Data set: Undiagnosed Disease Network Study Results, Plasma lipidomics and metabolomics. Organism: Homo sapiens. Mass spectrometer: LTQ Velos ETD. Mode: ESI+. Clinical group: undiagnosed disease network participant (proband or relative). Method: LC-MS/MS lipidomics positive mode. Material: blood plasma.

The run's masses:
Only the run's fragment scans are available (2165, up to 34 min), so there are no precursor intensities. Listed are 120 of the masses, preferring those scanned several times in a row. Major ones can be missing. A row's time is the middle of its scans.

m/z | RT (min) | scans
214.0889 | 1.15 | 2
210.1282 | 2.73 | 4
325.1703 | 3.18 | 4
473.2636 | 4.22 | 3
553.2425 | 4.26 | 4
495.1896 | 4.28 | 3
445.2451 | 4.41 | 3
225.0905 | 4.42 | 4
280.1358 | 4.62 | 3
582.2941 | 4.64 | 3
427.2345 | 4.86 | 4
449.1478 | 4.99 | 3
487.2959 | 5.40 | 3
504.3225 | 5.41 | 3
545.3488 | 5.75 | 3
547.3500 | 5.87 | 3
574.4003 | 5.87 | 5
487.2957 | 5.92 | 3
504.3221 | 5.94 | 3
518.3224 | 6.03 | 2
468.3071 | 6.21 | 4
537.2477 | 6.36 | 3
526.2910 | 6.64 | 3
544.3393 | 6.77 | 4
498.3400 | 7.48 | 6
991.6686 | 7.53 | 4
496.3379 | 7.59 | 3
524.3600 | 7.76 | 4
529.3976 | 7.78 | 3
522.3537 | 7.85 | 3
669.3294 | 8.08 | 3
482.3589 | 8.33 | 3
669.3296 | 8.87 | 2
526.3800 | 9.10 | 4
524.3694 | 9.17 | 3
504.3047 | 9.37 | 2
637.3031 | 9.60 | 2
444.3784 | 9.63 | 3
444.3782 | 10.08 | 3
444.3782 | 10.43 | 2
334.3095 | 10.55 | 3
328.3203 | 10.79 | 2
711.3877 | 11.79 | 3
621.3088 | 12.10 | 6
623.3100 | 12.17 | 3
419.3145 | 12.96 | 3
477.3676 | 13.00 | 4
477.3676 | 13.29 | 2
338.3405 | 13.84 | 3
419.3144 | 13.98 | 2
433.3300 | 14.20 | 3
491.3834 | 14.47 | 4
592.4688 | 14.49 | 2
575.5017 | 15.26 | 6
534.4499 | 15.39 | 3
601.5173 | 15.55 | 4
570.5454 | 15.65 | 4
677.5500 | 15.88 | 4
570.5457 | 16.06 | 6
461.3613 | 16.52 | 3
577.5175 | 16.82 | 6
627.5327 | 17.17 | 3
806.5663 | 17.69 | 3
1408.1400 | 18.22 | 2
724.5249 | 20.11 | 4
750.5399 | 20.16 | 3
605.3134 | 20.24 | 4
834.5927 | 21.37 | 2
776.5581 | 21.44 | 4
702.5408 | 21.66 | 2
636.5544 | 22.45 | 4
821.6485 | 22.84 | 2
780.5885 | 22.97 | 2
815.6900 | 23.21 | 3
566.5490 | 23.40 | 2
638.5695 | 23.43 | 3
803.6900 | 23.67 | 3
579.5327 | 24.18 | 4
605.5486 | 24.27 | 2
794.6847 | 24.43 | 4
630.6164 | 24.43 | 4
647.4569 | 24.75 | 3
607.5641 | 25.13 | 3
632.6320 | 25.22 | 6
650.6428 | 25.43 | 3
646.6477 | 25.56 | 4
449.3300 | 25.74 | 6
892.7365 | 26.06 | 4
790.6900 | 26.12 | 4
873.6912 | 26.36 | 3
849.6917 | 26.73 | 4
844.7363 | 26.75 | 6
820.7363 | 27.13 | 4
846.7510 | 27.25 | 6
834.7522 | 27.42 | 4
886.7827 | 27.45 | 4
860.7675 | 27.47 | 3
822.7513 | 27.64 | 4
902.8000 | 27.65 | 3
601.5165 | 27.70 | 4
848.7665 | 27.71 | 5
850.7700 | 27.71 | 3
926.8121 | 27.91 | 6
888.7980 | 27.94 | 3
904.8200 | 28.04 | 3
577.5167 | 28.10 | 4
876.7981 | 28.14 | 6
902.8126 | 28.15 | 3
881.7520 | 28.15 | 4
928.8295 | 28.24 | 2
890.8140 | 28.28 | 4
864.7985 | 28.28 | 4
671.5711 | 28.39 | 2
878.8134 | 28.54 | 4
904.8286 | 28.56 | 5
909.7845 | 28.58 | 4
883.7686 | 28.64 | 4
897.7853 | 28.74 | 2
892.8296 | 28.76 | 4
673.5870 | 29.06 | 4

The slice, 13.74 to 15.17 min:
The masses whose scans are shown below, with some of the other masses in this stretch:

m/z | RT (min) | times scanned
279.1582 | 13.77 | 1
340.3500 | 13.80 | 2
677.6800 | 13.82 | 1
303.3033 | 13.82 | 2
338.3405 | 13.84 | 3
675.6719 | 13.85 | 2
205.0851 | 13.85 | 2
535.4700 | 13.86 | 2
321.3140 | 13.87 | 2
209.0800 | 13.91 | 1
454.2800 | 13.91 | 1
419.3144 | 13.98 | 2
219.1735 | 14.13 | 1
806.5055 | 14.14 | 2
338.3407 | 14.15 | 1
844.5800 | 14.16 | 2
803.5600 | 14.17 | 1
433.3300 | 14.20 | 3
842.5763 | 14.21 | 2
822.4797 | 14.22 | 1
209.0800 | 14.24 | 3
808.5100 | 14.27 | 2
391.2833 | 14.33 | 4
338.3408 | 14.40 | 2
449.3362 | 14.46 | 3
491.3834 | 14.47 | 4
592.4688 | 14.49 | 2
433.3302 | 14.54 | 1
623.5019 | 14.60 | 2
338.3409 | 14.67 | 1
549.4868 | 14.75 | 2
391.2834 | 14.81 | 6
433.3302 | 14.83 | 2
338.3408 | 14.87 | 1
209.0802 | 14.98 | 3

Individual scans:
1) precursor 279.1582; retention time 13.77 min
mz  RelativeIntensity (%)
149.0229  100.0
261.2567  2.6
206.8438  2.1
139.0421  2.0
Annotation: C16H23O4+; most likely C16H22O4 as [M+H]+. No structure assigned. (p = 0.88). Class: Benzene and substituted derivatives.
Fragment ions:
- 149.0229: C8H5O3+
Ranked candidates for C16H22O4 [M+H]+:
- 0.29 Diisobutyl phthalate, CC(C)COC(=O)c1ccccc1C(=O)OCC(C)C
- 0.08 Dibutyl phthalate, CCCCOC(=O)c1ccccc1C(=O)OCCCC
- 0.06 Octyl hydrogen phthalate, CCCCCCCCOC(=O)c1ccccc1C(=O)O
- 0.57 other

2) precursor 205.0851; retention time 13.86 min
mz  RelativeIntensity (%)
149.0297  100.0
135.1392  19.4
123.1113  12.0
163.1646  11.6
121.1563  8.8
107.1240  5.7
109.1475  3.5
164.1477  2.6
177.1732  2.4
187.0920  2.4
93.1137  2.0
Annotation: Composition C12H13O3+; not identified further. This scan alone may not settle the call. Much of the strong signal is not assigned to this ion.

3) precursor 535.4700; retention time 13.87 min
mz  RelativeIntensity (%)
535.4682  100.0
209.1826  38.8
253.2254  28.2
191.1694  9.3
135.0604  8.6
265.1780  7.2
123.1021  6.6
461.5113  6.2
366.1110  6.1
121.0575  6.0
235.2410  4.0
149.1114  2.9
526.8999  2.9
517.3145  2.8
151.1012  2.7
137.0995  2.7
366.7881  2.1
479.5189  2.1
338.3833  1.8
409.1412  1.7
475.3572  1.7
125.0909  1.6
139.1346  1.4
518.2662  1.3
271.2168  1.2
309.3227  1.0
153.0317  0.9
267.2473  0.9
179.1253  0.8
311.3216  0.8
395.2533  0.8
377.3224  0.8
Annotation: Composition C34H63O4+; not identified further. This scan alone may not settle the call.

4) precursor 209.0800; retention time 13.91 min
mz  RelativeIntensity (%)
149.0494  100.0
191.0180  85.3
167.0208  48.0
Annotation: Best ion formula, uncertain: C11H13O4+. Much of the strong signal is not assigned to this ion.

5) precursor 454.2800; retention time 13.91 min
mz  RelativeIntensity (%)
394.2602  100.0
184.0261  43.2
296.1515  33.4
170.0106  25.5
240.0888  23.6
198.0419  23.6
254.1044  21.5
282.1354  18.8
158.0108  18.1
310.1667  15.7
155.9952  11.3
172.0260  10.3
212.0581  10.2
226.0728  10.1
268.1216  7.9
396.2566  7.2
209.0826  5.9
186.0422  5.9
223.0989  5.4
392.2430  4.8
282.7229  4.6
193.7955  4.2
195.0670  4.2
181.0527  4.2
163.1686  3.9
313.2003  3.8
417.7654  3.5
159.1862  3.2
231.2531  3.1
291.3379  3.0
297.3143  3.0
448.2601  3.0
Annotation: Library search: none. No formula scored well. Losses from the precursor: C2H4O2 to 394.2602.

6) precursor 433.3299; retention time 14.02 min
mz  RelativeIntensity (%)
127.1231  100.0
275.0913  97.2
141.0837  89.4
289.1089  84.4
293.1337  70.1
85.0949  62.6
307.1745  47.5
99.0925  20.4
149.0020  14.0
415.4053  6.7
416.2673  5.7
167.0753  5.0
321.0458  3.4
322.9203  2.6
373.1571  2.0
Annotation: Best ion formula, uncertain: C27H45O4+. This scan alone may not settle the call. Much of the strong signal is not assigned to this ion.

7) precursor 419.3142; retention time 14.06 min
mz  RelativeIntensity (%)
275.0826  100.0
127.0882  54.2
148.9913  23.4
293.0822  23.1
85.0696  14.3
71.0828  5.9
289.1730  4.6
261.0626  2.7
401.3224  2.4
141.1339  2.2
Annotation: Composition C26H43O4+; not identified further. This scan alone may not settle the call. Much of the strong signal is not assigned to this ion.

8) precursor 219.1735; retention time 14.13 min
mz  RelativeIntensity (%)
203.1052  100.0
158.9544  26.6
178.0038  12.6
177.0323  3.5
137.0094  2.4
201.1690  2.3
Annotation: Best ion formula, uncertain: C15H23O+. This scan alone may not settle the call. Much of the strong signal is not assigned to this ion.

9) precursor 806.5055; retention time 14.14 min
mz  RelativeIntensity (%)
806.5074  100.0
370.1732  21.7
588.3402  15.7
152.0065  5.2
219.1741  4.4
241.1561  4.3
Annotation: Tentatively CC(C)Cc1cc(Cn2c(=O)n(Cc3cc(CC(C)C)c(O)c(C(C)(C)C)c3)c(=O)n(Cc3cc(CC(C)C)c(O)c(C(C)(C)C)c3)c2=O)cc(C(C)(C)C)c1O or a related isomer (C48H69N3O6, [M+Na]+). (p = 0.51). Class: Benzene and substituted derivatives.
Fragment ions:
- 806.5074: precursor
- 370.1732: C18H25N3NaO4+
- 241.1561: C15H22NaO+
- 219.1741: C15H23O+
- 152.0065: C3H3N3NaO3+

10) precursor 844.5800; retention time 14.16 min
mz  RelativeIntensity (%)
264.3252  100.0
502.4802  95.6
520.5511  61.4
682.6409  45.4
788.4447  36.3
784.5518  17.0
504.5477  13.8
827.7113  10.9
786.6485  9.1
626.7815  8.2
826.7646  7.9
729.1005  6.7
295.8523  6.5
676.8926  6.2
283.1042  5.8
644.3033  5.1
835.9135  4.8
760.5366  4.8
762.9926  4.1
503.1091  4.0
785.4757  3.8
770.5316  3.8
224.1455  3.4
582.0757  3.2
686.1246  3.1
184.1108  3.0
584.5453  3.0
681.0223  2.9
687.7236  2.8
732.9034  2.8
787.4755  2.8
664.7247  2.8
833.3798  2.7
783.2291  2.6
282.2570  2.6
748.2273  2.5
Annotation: Best ion formula, uncertain: C49H83NO8P+. This scan alone may not settle the call. Much of the strong signal is not assigned to this ion.

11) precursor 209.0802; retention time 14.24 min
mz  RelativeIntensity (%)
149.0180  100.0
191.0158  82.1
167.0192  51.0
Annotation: Best ion formula, uncertain: C11H13O4+. This scan alone may not settle the call. Much of the strong signal is not assigned to this ion.

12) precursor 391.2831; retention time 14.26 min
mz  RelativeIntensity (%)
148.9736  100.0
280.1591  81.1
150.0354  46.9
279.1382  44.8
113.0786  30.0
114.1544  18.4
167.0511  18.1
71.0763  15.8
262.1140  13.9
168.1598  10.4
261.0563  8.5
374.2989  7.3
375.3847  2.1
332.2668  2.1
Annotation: Best ion formula, uncertain: C24H39O4+. This scan alone may not settle the call. Much of the strong signal is not assigned to this ion.

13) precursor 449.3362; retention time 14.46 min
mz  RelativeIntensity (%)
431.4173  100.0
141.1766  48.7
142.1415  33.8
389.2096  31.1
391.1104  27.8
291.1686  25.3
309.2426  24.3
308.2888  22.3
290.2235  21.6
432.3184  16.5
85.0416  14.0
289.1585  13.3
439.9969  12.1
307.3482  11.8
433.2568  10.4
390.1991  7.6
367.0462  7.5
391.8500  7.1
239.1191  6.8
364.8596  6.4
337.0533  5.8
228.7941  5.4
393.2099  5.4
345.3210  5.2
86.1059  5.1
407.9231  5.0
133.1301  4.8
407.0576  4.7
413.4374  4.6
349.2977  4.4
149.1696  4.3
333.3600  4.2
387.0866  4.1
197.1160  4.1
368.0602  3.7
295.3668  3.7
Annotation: Composition C26H45N2O4+; not identified further. This scan alone may not settle the call. Much of the strong signal is not assigned to this ion.

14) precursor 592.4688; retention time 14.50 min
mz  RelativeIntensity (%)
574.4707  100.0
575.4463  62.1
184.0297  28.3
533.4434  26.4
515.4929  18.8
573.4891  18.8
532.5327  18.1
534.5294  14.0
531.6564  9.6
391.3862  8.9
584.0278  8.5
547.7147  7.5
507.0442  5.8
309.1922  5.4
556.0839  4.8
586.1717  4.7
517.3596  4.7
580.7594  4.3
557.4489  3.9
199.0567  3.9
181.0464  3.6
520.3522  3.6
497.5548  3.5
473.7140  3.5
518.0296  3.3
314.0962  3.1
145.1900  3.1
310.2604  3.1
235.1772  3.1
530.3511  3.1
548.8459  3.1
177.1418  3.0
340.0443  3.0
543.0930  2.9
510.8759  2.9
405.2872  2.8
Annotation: Composition C32H67NO6P+; not identified further. This scan alone may not settle the call.

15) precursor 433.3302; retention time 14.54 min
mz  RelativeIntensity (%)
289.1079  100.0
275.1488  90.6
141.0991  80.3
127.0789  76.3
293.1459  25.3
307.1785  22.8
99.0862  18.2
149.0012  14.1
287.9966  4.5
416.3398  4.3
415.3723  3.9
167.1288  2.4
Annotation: Best ion formula, uncertain: C27H45O4+. This scan alone may not settle the call. Much of the strong signal is not assigned to this ion.

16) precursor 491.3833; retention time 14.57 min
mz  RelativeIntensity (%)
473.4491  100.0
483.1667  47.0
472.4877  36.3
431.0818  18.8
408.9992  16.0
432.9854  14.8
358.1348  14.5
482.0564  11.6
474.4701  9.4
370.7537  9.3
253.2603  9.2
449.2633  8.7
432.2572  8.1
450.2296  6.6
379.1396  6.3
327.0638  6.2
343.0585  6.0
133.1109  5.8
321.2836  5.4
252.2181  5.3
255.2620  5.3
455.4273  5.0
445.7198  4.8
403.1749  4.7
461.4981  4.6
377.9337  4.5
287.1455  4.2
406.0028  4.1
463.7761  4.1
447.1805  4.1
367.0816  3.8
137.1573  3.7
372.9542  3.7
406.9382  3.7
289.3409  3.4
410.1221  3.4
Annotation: Best ion formula, uncertain: C29H51N2O4+. This scan alone may not settle the call. Much of the strong signal is not assigned to this ion.

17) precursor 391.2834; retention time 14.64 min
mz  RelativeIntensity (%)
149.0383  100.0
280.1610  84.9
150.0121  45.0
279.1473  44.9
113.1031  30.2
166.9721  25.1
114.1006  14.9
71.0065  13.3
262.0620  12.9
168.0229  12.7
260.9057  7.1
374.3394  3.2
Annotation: Best ion formula, uncertain: C24H39O4+. This scan alone may not settle the call. Much of the strong signal is not assigned to this ion.

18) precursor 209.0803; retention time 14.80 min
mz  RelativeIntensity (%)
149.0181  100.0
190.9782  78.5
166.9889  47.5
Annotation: Best ion formula, uncertain: C11H13O4+. Much of the strong signal is not assigned to this ion.

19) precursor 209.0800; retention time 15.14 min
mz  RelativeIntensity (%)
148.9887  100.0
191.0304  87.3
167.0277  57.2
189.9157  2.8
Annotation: Composition C11H13O4+; not identified further. This scan alone may not settle the call. Much of the strong signal is not assigned to this ion.

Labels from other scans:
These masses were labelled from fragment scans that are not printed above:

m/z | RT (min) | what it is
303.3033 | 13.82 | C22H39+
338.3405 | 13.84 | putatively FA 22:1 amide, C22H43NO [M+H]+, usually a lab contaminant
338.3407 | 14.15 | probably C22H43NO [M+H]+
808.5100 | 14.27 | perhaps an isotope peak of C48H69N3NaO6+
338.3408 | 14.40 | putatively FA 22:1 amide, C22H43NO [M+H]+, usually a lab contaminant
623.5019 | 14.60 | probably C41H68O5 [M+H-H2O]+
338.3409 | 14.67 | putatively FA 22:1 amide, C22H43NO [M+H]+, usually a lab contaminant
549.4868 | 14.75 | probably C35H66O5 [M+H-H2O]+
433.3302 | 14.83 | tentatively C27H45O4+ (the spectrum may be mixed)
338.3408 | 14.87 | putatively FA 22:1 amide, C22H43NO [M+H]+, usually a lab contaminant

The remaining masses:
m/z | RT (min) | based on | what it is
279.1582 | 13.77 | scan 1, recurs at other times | probably C16H22O4 [M+H]+ (perhaps background, or a peak's tail)
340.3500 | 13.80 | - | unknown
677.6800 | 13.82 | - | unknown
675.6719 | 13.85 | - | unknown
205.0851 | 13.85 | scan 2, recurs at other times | probably C12H13O3+ (the spectrum may be mixed) (perhaps background, or a peak's tail)
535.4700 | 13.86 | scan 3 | probably C34H63O4+
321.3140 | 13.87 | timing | probably [M+H-NH3]+ of the molecule that gives 338.3405 (putatively FA 22:1 amide), usually a lab contaminant
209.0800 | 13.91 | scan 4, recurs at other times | tentatively C11H13O4+ (the spectrum may be mixed) (perhaps background, or a peak's tail)
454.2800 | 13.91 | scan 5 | unknown
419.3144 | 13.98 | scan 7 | probably C26H43O4+ (the spectrum may be mixed)
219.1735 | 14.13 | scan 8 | tentatively C15H23O+ (the spectrum may be mixed)
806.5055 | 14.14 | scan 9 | tentatively CC(C)Cc1cc(Cn2c(=O)n(Cc3cc(CC(C)C)c(O)c(C(C)(C)C)c3)c(=O)n(Cc3cc(CC(C)C)c(O)c(C(C)(C)C)c3)c2=O)cc(C(C)(C)C)c1O or an isomer, C48H69N3O6 [M+Na]+, usually a lab contaminant
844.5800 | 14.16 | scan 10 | tentatively C49H83NO8P+ (the spectrum may be mixed)
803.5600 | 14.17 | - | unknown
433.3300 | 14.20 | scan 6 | tentatively C27H45O4+ (the spectrum may be mixed)
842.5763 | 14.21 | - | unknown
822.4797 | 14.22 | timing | probably [M+K]+ of the molecule that gives 806.5055 (C48H69N3O6), usually a lab contaminant
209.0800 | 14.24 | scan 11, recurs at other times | tentatively C11H13O4+ (the spectrum may be mixed) (perhaps background, or a peak's tail)
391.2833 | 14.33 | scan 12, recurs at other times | tentatively C24H39O4+ (the spectrum may be mixed) (perhaps background, or a peak's tail)
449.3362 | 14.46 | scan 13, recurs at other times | probably C26H45N2O4+ (the spectrum may be mixed) (perhaps background, or a peak's tail)
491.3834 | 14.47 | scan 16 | tentatively C29H51N2O4+ (the spectrum may be mixed)
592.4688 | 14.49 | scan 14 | probably C32H67NO6P+
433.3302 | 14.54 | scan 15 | tentatively C27H45O4+ (the spectrum may be mixed)
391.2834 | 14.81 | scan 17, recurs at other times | tentatively C24H39O4+ (the spectrum may be mixed) (perhaps background, or a peak's tail)
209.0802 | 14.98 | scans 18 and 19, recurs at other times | tentatively C11H13O4+ (the spectrum may be mixed) (perhaps background, or a peak's tail)

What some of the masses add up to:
- At 13.84 min, 2 masses probably come from one molecule, putatively FA 22:1 amide (C22H43NO), usually a lab contaminant: 338.3405 [M+H]+ and 321.3140 [M+H-NH3]+.
- At 14.14 min, 2 masses probably come from one molecule, tentatively CC(C)Cc1cc(Cn2c(=O)n(Cc3cc(CC(C)C)c(O)c(C(C)(C)C)c3)c(=O)n(Cc3cc(CC(C)C)c(O)c(C(C)(C)C)c3)c2=O)cc(C(C)(C)C)c1O or an isomer (C48H69N3O6), usually a lab contaminant: 806.5055 [M+Na]+ and 822.4797 [M+K]+.